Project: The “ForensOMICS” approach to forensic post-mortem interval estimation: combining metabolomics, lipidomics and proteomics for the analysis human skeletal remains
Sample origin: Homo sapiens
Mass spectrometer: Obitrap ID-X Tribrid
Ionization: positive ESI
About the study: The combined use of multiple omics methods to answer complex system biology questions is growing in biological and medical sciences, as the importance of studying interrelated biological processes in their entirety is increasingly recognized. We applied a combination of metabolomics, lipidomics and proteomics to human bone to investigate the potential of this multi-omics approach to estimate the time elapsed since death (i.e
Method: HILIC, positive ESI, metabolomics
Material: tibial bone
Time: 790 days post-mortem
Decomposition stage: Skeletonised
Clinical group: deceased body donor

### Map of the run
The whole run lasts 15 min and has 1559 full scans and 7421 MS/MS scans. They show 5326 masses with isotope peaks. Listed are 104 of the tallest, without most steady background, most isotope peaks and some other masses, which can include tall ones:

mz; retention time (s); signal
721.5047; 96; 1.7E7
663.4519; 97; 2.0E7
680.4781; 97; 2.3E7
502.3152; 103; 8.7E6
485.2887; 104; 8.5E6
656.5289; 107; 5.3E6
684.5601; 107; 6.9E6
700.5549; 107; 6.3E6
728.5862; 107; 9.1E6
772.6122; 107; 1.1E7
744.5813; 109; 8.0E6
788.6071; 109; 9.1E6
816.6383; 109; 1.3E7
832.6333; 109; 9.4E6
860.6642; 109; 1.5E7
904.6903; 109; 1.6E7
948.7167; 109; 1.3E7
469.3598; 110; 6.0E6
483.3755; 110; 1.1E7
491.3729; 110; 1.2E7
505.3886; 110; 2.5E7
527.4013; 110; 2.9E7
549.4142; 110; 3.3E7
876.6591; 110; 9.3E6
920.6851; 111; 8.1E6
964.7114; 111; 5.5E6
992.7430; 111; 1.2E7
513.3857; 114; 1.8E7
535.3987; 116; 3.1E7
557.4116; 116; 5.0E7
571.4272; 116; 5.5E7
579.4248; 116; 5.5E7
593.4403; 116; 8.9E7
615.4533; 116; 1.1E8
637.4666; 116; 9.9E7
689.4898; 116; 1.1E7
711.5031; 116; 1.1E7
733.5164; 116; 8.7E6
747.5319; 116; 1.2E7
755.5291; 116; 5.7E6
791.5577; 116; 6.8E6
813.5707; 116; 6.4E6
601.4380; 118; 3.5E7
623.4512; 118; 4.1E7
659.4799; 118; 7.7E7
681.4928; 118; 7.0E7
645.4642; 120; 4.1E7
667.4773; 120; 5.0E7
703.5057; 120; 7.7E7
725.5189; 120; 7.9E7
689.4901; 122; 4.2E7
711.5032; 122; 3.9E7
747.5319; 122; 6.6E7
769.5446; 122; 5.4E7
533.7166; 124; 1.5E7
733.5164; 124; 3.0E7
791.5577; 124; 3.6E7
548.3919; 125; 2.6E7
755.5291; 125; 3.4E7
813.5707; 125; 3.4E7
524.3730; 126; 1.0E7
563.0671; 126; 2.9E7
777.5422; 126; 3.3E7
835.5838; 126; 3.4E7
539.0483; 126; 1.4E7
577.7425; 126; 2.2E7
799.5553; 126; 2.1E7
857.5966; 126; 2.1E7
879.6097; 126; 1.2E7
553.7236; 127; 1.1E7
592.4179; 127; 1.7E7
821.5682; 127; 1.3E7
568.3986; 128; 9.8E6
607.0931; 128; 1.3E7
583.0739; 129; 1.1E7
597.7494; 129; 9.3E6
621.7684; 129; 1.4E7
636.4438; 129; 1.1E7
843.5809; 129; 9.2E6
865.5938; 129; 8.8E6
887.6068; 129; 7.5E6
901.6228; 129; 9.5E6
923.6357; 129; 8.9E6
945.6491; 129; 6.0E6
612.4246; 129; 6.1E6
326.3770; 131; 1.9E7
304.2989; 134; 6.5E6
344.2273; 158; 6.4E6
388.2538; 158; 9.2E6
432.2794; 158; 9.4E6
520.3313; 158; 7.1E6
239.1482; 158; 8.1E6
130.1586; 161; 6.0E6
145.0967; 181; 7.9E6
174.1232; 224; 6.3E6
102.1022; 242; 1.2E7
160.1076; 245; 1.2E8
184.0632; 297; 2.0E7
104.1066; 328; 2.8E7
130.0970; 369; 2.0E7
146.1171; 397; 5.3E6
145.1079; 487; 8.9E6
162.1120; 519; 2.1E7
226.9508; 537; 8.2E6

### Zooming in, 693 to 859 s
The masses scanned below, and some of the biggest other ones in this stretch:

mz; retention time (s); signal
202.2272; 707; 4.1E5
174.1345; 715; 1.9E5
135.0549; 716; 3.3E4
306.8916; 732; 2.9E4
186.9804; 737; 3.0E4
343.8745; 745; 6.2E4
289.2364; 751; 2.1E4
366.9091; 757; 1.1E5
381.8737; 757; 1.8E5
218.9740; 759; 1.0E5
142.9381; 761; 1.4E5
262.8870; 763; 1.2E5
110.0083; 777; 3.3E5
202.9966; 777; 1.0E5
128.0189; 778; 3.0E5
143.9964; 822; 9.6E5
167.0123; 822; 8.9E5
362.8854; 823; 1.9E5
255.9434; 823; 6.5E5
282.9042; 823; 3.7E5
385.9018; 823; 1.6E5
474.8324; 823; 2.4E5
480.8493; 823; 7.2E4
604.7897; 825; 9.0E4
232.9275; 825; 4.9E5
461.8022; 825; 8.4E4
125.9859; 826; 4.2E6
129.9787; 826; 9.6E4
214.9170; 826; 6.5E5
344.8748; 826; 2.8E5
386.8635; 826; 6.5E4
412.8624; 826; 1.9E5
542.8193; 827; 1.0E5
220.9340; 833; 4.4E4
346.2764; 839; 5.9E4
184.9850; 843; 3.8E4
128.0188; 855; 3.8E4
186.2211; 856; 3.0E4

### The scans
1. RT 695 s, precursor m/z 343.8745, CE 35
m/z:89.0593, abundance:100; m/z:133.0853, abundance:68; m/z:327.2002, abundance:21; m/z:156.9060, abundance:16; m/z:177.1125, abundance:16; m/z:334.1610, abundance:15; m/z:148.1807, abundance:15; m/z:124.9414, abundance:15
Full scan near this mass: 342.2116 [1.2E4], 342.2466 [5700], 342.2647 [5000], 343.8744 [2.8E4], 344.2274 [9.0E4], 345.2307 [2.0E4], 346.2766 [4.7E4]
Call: No formula scored well. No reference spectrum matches. The spectrum may be mixed.

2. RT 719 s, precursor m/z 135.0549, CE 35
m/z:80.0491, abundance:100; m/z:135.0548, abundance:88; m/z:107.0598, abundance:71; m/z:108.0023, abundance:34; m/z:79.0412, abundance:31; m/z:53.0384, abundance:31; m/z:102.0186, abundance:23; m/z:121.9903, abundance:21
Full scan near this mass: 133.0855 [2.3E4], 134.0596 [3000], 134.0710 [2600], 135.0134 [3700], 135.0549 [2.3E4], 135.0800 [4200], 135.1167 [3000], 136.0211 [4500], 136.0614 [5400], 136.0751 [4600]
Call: Ion C7H7N2O+, likely [M+H]+ of C7H6N2O; structure open. Confidence 0.83.
Fragment ions:
53.0384: C4H5+ loss of C3H2N2O
79.0412: C5H5N+•
80.0491: C5H6N+ loss of C2HNO
107.0598: C6H7N2+ loss of CO
135.0548: C7H7N2O+ precursor

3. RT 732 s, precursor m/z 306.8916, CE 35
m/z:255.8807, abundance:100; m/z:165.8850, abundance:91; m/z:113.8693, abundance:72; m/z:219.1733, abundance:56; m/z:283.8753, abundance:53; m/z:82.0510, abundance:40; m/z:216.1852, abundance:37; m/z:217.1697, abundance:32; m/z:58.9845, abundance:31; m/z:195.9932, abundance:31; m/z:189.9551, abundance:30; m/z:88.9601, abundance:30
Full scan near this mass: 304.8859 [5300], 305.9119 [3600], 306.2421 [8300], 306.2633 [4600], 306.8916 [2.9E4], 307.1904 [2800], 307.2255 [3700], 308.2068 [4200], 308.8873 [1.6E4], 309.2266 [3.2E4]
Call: Reads as inorganic or metal-containing ion. Confidence 0.80.

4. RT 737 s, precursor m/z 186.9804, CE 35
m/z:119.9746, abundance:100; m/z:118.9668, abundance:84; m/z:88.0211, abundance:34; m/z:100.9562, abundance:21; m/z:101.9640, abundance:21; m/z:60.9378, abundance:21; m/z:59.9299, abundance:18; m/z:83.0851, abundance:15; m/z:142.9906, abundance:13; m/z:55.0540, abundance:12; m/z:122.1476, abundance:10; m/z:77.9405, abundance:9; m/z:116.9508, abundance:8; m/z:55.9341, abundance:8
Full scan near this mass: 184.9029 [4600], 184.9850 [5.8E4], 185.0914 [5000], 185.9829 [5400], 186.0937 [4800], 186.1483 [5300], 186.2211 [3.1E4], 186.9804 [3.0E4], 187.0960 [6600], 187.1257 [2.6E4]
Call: Reads as inorganic or metal-containing ion. Confidence 0.80. The spectrum may be mixed.

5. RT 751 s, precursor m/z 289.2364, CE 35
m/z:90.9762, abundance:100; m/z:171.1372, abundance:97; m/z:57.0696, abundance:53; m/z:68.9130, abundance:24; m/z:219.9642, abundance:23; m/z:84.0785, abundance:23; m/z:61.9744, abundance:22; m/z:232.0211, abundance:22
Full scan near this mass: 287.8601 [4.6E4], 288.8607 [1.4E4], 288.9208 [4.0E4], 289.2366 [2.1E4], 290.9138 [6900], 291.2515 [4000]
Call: Ion C16H33O4+, likely [M+H]+ of C16H32O4; structure open. Much of the strong signal is not assigned to this ion. The spectrum may be mixed.

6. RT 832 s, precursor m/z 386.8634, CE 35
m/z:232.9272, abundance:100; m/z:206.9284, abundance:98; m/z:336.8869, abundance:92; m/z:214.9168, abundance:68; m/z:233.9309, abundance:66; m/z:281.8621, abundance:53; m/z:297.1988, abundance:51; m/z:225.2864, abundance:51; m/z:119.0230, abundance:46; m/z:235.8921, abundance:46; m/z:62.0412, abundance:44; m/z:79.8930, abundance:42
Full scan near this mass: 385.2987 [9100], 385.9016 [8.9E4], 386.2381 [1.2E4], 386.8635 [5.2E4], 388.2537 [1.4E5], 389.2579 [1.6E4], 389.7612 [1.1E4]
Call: Reads as inorganic or metal-containing ion. Confidence 0.65.

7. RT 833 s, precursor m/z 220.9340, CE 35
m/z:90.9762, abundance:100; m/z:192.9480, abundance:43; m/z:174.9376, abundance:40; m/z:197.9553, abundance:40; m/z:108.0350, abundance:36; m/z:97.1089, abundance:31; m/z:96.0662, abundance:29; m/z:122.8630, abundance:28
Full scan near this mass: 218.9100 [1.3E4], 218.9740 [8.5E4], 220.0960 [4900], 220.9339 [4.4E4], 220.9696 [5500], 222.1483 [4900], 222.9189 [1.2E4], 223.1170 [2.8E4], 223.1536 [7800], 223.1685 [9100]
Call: Reads as inorganic or metal-containing ion. Confidence 0.65.

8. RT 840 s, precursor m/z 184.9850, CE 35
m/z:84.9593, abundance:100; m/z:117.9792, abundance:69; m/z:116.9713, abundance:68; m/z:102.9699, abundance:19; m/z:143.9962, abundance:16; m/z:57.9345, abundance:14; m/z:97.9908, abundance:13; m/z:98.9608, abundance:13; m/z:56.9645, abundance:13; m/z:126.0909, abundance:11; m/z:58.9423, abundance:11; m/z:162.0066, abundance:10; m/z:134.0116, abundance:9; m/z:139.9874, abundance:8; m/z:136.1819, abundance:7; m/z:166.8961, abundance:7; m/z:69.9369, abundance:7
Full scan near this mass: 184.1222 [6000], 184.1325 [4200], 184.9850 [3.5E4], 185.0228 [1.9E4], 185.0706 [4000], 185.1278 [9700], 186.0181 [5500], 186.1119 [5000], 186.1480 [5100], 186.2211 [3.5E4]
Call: Reads as inorganic or metal-containing ion. Confidence 0.80. The spectrum may be mixed.

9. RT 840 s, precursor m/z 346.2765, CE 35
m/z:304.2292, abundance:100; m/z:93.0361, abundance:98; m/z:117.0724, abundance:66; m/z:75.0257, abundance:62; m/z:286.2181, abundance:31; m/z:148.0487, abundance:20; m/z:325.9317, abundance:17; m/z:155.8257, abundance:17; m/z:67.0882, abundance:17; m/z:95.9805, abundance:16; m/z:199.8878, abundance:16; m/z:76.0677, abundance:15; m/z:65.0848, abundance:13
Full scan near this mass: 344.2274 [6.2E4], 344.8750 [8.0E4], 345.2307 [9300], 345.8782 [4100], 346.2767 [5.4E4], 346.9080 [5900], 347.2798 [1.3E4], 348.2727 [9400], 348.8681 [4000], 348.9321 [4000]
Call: Neutral losses: C3H6 to 304.2292. Formula candidates: C19H40NO2S+ 0.33. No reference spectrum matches.

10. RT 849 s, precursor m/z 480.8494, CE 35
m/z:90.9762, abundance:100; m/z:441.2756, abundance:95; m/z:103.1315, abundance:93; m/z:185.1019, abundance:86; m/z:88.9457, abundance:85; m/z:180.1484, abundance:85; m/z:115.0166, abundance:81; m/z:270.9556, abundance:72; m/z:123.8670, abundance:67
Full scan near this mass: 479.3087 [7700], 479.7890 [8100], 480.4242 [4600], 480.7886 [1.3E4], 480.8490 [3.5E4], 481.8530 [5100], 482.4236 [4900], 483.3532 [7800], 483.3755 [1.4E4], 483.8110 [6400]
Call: Reads as inorganic or metal-containing ion. A better scan would help confirm this. Confidence 0.78.

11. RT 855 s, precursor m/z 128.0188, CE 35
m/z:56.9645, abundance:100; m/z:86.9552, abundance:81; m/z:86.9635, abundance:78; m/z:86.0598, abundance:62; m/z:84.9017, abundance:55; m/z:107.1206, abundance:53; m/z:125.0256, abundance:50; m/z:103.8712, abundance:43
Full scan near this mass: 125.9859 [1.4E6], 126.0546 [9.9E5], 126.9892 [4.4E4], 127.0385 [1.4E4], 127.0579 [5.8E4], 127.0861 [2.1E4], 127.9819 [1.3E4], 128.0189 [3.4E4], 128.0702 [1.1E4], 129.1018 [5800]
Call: Reads as inorganic or metal-containing ion. Confidence 0.80. The spectrum may be mixed.

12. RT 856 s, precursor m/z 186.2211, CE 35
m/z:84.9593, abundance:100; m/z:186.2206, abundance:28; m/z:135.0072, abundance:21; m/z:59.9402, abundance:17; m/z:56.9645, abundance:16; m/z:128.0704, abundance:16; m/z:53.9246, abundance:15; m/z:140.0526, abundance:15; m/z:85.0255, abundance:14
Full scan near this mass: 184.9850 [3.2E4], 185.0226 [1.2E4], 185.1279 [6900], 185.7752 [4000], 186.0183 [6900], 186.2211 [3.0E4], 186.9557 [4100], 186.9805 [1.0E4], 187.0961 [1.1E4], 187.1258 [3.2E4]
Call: Tentative composition C12H28N+. Much of the strong signal is not assigned to this ion.

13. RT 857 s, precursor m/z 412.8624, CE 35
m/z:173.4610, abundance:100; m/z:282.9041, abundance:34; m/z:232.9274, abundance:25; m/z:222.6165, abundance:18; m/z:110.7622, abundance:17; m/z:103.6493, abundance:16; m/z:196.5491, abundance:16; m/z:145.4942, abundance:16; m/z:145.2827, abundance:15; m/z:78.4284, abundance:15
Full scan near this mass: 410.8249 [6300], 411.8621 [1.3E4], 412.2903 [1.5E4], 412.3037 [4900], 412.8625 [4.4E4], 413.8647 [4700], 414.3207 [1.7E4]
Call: Reads as inorganic or metal-containing ion. A better scan would help confirm this. Confidence 0.78.

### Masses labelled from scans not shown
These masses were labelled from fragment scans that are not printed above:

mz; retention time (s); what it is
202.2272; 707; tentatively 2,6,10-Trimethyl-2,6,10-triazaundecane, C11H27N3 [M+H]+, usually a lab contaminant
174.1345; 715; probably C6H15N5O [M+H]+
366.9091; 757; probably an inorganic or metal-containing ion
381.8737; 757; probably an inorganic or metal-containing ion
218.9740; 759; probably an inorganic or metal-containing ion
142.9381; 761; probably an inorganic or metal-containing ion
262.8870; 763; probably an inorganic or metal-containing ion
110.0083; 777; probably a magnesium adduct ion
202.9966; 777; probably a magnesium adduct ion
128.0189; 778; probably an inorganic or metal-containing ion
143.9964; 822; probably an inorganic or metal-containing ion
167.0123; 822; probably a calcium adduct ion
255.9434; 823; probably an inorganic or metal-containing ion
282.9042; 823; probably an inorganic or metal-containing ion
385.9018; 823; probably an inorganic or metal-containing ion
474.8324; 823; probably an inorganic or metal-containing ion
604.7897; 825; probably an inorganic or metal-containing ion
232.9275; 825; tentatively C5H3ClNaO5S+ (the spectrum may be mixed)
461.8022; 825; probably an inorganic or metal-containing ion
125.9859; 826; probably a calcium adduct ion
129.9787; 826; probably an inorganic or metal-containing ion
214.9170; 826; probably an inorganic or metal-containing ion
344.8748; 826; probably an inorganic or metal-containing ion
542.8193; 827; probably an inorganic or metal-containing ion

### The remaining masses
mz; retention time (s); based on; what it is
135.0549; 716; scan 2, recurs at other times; probably C7H6N2O [M+H]+ (perhaps background, or a peak's tail)
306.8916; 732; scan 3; probably an inorganic or metal-containing ion
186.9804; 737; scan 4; probably an inorganic or metal-containing ion
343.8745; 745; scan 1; unlabelled
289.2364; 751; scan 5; probably C16H32O4 [M+H]+ (the spectrum may be mixed)
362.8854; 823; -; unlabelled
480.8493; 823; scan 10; probably an inorganic or metal-containing ion
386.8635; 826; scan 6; probably an inorganic or metal-containing ion
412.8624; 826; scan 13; probably an inorganic or metal-containing ion
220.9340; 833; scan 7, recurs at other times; probably an inorganic or metal-containing ion (perhaps background, or a peak's tail)
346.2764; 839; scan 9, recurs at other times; unlabelled (perhaps background, or a peak's tail)
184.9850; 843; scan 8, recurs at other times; probably an inorganic or metal-containing ion (perhaps background, or a peak's tail)
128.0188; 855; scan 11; probably an inorganic or metal-containing ion
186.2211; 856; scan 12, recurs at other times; tentatively C12H28N+ (the spectrum may be mixed) (perhaps background, or a peak's tail)